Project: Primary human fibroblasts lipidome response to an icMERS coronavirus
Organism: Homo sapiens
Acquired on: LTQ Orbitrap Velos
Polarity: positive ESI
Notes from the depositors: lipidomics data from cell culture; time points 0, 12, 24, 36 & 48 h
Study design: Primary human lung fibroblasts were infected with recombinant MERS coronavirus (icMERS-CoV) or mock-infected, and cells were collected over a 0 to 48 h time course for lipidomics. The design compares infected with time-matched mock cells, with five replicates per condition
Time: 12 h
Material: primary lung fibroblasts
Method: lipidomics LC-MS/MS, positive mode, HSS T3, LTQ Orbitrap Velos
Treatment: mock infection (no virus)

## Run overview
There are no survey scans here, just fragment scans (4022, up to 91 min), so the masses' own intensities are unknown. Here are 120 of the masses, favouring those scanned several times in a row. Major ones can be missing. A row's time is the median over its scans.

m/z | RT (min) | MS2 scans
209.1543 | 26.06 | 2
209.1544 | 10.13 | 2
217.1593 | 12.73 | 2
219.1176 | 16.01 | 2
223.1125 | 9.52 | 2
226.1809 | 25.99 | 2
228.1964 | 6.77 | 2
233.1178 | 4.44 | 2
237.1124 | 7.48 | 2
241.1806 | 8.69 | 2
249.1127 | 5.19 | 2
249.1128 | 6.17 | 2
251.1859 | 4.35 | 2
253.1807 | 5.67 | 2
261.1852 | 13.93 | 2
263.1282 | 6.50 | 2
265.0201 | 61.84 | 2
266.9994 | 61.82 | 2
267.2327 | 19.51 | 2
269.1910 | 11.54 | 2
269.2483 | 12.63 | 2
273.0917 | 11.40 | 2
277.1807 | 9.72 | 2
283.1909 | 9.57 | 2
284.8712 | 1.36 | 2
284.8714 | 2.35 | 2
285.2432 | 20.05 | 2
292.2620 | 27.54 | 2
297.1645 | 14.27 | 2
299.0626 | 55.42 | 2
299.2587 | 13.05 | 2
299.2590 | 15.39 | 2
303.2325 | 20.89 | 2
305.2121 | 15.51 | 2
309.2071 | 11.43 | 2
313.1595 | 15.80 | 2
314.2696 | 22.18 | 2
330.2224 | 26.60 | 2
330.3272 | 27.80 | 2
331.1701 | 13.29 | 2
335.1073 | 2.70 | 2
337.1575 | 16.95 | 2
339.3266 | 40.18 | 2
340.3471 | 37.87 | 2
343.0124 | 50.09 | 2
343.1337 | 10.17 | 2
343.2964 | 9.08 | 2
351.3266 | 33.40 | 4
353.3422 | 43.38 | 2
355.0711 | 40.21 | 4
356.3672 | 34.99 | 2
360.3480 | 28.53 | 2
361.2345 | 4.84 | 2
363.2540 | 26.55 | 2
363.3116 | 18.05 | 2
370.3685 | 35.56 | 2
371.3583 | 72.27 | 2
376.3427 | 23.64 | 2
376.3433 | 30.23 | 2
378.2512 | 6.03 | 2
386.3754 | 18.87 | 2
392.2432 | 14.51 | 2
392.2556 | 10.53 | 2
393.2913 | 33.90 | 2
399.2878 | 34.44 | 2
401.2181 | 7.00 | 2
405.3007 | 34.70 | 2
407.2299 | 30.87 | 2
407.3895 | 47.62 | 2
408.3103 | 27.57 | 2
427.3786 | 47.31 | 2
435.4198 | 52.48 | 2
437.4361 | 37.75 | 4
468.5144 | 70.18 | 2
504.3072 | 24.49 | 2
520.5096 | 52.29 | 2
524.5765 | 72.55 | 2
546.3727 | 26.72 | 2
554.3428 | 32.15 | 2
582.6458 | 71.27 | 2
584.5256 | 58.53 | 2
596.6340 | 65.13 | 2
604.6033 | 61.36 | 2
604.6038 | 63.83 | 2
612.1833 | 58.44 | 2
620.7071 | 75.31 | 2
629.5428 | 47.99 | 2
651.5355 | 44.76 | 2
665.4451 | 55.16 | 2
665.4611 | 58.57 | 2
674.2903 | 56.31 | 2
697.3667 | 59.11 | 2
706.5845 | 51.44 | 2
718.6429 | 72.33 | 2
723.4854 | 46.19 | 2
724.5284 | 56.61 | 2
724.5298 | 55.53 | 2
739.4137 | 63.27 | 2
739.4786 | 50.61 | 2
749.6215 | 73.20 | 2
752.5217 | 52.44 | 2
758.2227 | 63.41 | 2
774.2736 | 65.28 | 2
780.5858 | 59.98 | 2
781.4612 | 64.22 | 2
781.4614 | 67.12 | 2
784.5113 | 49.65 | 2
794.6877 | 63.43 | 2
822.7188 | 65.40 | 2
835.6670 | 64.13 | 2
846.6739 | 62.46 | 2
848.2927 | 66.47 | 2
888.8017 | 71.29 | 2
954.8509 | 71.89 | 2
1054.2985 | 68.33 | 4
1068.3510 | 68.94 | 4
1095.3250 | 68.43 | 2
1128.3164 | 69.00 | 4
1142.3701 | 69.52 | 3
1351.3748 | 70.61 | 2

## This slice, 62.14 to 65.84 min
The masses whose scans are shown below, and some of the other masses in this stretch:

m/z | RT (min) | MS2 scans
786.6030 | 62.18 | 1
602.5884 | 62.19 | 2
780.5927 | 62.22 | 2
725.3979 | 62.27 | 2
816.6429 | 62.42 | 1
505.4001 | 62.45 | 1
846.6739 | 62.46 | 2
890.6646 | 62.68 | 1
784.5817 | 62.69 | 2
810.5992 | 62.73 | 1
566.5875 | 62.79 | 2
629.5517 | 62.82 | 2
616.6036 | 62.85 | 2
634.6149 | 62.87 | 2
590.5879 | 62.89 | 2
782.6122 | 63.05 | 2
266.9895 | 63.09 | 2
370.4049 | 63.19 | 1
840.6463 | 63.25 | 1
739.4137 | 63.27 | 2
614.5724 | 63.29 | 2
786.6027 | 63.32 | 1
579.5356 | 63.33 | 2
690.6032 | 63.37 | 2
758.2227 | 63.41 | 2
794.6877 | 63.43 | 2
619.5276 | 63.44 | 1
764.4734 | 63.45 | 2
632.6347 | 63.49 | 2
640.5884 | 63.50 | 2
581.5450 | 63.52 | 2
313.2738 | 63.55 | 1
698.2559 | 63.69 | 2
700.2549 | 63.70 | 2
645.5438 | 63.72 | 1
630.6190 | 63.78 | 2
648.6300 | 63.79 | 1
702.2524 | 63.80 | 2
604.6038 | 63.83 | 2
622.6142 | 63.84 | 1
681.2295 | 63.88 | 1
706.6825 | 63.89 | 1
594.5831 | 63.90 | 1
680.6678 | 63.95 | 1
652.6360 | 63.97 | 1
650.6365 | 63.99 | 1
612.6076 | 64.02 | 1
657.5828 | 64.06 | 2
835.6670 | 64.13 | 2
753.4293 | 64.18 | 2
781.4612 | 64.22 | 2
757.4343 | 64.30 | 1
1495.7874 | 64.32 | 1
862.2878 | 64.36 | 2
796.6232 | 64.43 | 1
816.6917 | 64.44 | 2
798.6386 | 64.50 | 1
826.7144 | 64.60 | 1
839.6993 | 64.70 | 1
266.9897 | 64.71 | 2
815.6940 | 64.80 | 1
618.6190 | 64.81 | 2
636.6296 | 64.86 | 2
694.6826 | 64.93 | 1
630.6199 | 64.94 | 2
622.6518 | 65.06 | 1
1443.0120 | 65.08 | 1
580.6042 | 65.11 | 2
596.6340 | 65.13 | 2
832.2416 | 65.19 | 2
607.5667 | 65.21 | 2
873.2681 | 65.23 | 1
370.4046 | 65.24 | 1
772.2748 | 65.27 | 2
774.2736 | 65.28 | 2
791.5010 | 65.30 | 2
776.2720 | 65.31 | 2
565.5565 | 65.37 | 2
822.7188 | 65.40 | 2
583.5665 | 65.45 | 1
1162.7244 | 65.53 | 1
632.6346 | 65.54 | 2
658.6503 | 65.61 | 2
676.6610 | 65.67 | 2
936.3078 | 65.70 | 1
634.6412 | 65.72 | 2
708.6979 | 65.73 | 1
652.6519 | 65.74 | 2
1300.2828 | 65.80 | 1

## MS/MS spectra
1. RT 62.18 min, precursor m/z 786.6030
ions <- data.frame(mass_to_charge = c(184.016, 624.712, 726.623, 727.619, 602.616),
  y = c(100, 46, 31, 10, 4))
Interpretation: Best ion formula, uncertain: C44H85NO8P+. A better scan would help confirm this. Confidence 0.74.
Peak assignments: 184.016 C7H7NO3P+

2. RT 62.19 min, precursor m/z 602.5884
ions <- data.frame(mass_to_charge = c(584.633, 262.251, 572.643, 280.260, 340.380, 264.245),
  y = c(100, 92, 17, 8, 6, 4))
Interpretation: Composition C40H76NO2+; not identified further. A better scan would help confirm this. Some main peaks are unassigned, so the spectrum may be mixed.

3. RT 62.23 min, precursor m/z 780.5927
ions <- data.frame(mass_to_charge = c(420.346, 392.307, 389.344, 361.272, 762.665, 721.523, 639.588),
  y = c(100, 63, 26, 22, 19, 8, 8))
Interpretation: Composition C45H83NO7P+; not identified further. Confidence 0.97. Likely class: Glycerophospholipids. A better scan would help confirm this.
Peak assignments: 389.344 C26H45O2+ | 420.346 C26H46NO3+

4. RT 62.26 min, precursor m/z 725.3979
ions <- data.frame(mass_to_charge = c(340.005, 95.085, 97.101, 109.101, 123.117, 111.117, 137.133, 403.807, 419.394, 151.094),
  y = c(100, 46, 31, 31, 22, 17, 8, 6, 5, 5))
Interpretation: Fragments with one fitting formula: 137.133 C10H17+, 123.117 C9H15+, 111.117 C8H15+, 109.101 C8H13+, 97.101 C7H13+, 95.085 C7H11+.

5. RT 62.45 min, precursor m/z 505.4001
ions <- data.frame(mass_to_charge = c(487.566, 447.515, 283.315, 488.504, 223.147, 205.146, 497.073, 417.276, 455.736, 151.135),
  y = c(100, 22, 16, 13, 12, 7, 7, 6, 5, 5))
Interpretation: Best ion formula, uncertain: C30H53N2O4+. A better scan would help confirm this. Some main peaks are unassigned, so the spectrum may be mixed.

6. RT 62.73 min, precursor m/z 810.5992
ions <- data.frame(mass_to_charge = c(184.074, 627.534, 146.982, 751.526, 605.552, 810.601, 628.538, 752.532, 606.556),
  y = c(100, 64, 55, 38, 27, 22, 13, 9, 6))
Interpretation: Best ion formula, uncertain: C44H86NNaO8P+. A better scan would help confirm this. Confidence 0.90.
Peak assignments: 146.982 C2H5NaO4P+ | 605.552 C39H73O4+ | 751.526 C41H77NaO8P+ | 810.601 C44H86NNaO8P+ precursor

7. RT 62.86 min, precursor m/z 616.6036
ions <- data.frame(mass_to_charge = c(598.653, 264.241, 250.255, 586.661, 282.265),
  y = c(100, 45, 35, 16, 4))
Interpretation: Composition C41H78NO2+; not identified further. A better scan would help confirm this. Some main peaks are unassigned, so the spectrum may be mixed.

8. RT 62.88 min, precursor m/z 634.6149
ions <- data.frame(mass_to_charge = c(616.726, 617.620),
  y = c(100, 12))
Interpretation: Composition C41H80NO3+; not identified further. A better scan would help confirm this. Some main peaks are unassigned, so the spectrum may be mixed.

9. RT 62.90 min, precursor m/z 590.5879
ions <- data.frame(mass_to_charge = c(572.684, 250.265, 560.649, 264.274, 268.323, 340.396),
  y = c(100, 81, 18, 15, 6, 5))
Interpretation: Composition C39H76NO2+; not identified further. A better scan would help confirm this. Some main peaks are unassigned, so the spectrum may be mixed.

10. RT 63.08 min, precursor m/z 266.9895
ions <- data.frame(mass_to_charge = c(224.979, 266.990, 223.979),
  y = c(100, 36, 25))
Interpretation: Reads as inorganic or metal-containing ion. Confidence 0.80.

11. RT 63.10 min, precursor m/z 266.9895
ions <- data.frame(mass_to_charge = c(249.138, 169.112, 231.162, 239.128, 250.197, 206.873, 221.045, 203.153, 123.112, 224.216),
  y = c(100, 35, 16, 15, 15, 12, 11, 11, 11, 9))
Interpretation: Reads as inorganic or metal-containing ion. A better scan would help confirm this. Confidence 0.78.

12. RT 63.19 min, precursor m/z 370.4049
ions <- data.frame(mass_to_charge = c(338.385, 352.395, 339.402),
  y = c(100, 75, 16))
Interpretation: Best ion formula, uncertain: C24H52NO+.

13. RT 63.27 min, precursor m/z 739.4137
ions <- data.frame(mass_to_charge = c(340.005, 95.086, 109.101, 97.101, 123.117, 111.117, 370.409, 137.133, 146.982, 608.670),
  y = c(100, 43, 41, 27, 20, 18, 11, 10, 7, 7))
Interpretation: Fragments with one fitting formula: 137.133 C10H17+, 123.117 C9H15+, 111.117 C8H15+, 109.101 C8H13+, 97.101 C7H13+, 95.086 C7H11+.

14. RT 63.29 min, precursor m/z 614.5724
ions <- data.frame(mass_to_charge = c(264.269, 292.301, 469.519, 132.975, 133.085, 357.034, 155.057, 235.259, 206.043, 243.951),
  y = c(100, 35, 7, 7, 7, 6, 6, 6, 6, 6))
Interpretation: Best ion formula, uncertain: C37H76NO5+. Confidence 0.84. Likely class: Glycerolipids. A better scan would help confirm this.
Peak assignments: 264.269 C18H34N+ | 292.301 C20H38N+

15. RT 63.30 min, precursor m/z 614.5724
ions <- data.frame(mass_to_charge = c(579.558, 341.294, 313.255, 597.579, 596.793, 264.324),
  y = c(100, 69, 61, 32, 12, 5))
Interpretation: Composition C37H76NO5+; not identified further. A better scan would help confirm this. Confidence 0.95.

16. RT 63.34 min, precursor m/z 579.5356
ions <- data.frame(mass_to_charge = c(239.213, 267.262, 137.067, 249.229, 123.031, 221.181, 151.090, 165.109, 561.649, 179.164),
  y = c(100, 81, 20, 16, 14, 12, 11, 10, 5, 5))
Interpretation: Composition C37H71O4+; not identified further. A better scan would help confirm this.

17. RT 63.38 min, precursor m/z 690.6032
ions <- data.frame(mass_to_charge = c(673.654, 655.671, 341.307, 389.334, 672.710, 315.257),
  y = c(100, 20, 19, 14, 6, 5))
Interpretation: Composition C43H80NO5+; not identified further. A better scan would help confirm this. Some main peaks are unassigned, so the spectrum may be mixed.

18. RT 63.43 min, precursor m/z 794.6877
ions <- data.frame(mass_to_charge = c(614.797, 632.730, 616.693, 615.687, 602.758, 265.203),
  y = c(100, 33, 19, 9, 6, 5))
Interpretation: Composition C48H92NO7+; not identified further. A better scan would help confirm this. Some main peaks are unassigned, so the spectrum may be mixed.

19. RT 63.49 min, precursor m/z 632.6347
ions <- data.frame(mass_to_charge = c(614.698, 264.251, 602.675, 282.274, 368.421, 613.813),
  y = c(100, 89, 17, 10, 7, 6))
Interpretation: Composition C42H82NO2+; not identified further. A better scan would help confirm this. Some main peaks are unassigned, so the spectrum may be mixed.

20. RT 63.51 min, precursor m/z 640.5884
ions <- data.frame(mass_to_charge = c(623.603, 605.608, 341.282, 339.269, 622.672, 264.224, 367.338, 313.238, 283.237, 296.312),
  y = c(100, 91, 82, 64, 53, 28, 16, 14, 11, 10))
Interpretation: Best ion formula, uncertain: C39H78NO5+. Some main peaks are unassigned, so the spectrum may be mixed.

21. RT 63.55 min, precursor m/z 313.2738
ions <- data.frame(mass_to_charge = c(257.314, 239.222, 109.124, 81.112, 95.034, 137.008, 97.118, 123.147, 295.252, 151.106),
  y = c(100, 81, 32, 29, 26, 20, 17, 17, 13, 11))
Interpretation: Best ion formula, uncertain: C19H37O3+. A better scan would help confirm this. Some main peaks are unassigned, so the spectrum may be mixed.

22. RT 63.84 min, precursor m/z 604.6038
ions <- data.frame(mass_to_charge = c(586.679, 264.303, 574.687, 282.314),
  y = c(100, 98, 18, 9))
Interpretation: Best ion formula, uncertain: C40H78NO2+. A better scan would help confirm this. Some main peaks are unassigned, so the spectrum may be mixed.

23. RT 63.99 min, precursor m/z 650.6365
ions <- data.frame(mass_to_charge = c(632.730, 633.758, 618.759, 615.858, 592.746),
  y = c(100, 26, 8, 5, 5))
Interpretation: Best ion formula, uncertain: C42H82NO3+. What was isolated is the M+2 isotope of that ion.

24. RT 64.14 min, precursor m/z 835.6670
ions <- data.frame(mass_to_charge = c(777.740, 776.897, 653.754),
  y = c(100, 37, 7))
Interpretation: Composition C47H93N2NaO6P+; not identified further. A better scan would help confirm this. Some main peaks are unassigned, so the spectrum may be mixed.

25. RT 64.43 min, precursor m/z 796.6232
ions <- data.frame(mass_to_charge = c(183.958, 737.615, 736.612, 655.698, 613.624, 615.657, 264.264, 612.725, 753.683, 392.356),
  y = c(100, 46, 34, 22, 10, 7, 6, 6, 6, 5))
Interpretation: Best ion formula, uncertain: C46H87NO7P+. Some main peaks are unassigned, so the spectrum may be mixed.

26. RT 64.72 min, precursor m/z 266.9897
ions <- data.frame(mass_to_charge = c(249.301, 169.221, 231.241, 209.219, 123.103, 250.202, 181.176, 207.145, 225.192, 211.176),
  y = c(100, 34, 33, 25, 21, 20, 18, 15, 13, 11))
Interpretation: Reads as inorganic or metal-containing ion. A better scan would help confirm this. Confidence 0.78.

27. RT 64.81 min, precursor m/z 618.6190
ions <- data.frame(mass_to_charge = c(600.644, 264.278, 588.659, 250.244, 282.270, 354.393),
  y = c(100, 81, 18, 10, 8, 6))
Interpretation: Composition C41H80NO2+; not identified further. A better scan would help confirm this. Some main peaks are unassigned, so the spectrum may be mixed.

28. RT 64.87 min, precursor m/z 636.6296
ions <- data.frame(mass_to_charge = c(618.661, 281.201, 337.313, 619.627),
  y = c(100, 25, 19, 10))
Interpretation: Best ion formula, uncertain: C41H82NO3+. A better scan would help confirm this. Some main peaks are unassigned, so the spectrum may be mixed.

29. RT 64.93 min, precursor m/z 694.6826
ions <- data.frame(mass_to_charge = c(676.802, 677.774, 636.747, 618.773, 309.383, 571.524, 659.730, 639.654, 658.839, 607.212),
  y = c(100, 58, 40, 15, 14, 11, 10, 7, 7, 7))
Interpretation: Reads as inorganic or metal-containing ion. Confidence 0.65.

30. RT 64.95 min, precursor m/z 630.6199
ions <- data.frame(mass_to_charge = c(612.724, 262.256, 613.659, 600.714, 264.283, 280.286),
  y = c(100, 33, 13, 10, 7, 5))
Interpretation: Best ion formula, uncertain: C42H80NO2+. A better scan would help confirm this. Some main peaks are unassigned, so the spectrum may be mixed.

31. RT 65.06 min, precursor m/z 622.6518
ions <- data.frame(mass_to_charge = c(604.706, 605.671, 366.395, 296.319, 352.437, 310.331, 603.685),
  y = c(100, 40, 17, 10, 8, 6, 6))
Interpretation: Best ion formula, uncertain: C41H84NO2+. A better scan would help confirm this.

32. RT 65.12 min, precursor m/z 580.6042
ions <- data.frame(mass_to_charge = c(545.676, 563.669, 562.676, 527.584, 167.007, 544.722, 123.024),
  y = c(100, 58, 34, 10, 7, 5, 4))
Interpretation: Best ion formula, uncertain: C38H78NO2+. A better scan would help confirm this. Some main peaks are unassigned, so the spectrum may be mixed.

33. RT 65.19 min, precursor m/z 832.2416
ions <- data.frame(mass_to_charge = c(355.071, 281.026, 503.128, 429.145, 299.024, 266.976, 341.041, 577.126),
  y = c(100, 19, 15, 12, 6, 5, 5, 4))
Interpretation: Reads as siloxane background ion. A better scan would help confirm this. Confidence 0.93.

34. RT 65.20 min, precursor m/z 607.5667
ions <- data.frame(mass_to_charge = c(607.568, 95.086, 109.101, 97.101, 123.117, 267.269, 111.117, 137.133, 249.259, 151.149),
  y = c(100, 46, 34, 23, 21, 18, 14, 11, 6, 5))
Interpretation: Composition C39H75O4+; not identified further. Confidence 1.00.
Peak assignments: 95.086 C7H11+ | 97.101 C7H13+ | 109.101 C8H13+ | 111.117 C8H15+ | 123.117 C9H15+ | 137.133 C10H17+ | 151.149 C11H19+ | 249.259 C18H33+ | 267.269 C18H35O+ | 607.568 C39H75O4+ precursor

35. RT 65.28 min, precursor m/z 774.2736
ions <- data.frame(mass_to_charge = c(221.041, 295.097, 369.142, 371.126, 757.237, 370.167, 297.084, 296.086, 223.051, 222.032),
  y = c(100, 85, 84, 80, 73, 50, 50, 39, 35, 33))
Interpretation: Reads as siloxane background ion. A better scan would help confirm this. Confidence 0.93.

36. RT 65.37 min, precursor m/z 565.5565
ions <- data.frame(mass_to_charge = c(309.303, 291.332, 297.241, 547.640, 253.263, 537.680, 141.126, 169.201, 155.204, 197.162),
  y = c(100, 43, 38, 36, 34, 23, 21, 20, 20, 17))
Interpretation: Best ion formula, uncertain: C37H73O3+. Another ion of the same compound would help confirm this. Some main peaks are unassigned, so the spectrum may be mixed.

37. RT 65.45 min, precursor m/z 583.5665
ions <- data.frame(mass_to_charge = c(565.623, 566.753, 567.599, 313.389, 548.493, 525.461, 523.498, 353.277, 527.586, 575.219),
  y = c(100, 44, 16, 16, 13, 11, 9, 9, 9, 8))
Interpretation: Best ion formula, uncertain: C37H75O4+. A better scan would help confirm this. Some main peaks are unassigned, so the spectrum may be mixed.

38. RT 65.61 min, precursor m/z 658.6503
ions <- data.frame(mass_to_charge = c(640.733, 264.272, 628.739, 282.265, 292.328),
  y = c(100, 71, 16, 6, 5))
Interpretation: Composition C44H84NO2+; not identified further. A better scan would help confirm this. Some main peaks are unassigned, so the spectrum may be mixed.

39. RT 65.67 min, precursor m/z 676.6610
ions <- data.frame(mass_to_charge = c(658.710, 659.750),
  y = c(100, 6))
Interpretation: Best ion formula, uncertain: C44H86NO3+. A better scan would help confirm this.

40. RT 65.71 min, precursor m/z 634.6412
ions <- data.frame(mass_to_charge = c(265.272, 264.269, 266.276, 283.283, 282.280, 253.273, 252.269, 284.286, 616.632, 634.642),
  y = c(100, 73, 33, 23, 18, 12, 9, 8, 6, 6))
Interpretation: Best ion formula, uncertain: C42H82NO2+. What was isolated is the M+2 isotope of that ion.

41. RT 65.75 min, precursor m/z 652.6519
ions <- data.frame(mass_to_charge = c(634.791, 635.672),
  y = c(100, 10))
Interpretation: Reads as inorganic or metal-containing ion. Confidence 0.65.

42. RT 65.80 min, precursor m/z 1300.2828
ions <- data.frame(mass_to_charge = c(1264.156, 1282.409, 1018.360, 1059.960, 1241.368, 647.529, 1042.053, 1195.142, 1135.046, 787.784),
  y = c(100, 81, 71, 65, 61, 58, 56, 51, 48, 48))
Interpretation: Best ion formula, uncertain: C84H167N2O6+. Another ion of the same compound would help confirm this. Some main peaks are unassigned, so the spectrum may be mixed.

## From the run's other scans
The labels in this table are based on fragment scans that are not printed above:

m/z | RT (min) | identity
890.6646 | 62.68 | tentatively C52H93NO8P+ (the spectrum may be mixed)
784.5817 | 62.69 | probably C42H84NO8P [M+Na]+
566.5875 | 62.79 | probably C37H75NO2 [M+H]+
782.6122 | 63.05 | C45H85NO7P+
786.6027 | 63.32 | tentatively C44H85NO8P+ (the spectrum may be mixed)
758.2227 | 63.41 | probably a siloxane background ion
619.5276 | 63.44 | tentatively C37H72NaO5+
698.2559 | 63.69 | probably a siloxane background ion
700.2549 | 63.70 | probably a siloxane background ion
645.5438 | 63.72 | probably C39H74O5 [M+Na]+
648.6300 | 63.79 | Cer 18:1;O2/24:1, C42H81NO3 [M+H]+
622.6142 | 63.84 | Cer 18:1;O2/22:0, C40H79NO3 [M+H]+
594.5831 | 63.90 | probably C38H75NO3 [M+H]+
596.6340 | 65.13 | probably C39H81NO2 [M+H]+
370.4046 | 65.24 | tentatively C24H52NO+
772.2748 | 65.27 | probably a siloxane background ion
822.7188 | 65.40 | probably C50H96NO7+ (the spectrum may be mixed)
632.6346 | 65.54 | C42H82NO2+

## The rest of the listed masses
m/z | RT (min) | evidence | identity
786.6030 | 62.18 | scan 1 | tentatively C44H85NO8P+
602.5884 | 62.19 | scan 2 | probably C40H76NO2+ (the spectrum may be mixed)
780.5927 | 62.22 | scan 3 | probably C45H83NO7P+
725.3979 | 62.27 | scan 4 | not assigned
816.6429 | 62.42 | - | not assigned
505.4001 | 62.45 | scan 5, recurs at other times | tentatively C30H53N2O4+ (the spectrum may be mixed) (perhaps background, or a peak's tail)
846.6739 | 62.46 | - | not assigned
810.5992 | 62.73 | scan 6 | tentatively C44H86NNaO8P+
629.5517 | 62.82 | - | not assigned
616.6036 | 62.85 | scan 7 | probably C41H78NO2+ (the spectrum may be mixed)
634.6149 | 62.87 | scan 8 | probably C41H80NO3+ (the spectrum may be mixed)
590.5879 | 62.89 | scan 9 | probably C39H76NO2+ (the spectrum may be mixed)
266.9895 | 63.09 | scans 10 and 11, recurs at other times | probably an inorganic or metal-containing ion (perhaps background, or a peak's tail)
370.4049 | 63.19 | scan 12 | tentatively C24H52NO+
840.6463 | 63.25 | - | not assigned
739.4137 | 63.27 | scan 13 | not assigned
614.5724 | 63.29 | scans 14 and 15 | tentatively C37H76NO5+
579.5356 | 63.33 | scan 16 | probably C37H71O4+
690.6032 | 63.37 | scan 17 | probably C43H80NO5+ (the spectrum may be mixed)
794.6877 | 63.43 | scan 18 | probably C48H92NO7+ (the spectrum may be mixed)
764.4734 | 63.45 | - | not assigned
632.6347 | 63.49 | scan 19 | probably C42H82NO2+ (the spectrum may be mixed)
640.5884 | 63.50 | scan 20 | tentatively C39H78NO5+ (the spectrum may be mixed)
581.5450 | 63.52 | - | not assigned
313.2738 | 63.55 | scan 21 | tentatively C19H37O3+ (the spectrum may be mixed)
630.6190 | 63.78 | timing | probably [M+H-H2O]+ of the molecule that gives 648.6300 (Cer 18:1;O2/24:1)
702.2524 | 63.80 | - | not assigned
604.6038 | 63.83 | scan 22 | tentatively C40H78NO2+ (the spectrum may be mixed)
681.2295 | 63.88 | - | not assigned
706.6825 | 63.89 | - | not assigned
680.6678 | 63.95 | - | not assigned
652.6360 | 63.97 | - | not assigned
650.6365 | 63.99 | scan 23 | perhaps an isotope peak of C42H82NO3+
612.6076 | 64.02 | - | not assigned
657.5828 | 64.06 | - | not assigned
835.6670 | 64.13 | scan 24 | probably C47H93N2NaO6P+ (the spectrum may be mixed)
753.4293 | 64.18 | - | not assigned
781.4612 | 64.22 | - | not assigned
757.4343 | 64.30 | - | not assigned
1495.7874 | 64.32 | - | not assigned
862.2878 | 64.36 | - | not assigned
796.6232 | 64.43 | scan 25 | tentatively C46H87NO7P+ (the spectrum may be mixed)
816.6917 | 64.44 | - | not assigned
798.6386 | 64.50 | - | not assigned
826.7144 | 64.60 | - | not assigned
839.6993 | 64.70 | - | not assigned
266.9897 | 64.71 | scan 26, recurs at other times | probably an inorganic or metal-containing ion (perhaps background, or a peak's tail)
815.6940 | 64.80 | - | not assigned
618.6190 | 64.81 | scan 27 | probably C41H80NO2+ (the spectrum may be mixed)
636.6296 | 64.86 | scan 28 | tentatively C41H82NO3+ (the spectrum may be mixed)
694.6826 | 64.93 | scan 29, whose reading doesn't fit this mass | not assigned
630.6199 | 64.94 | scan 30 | tentatively C42H80NO2+ (the spectrum may be mixed)
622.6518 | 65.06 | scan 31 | tentatively C41H84NO2+
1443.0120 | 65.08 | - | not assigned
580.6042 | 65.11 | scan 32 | tentatively C38H78NO2+ (the spectrum may be mixed)
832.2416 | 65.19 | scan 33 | probably a siloxane background ion
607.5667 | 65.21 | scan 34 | C39H75O4+
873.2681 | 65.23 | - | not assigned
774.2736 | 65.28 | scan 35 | probably a siloxane background ion
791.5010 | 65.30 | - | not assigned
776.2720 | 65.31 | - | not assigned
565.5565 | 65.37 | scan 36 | tentatively C37H73O3+ (the spectrum may be mixed)
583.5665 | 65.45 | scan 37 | tentatively C37H75O4+ (the spectrum may be mixed)
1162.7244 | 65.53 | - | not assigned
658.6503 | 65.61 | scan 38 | probably C44H84NO2+ (the spectrum may be mixed)
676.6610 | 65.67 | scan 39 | tentatively C44H86NO3+
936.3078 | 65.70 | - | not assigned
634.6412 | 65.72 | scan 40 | perhaps an isotope peak of C42H82NO2+
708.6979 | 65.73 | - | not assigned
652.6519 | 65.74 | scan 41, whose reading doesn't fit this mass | not assigned
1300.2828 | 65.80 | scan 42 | tentatively C84H167N2O6+ (the spectrum may be mixed)

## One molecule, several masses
- At 63.79 min, 2 masses probably come from one molecule, Cer 18:1;O2/24:1 (C42H81NO3): 648.6300 [M+H]+ and 630.6190 [M+H-H2O]+.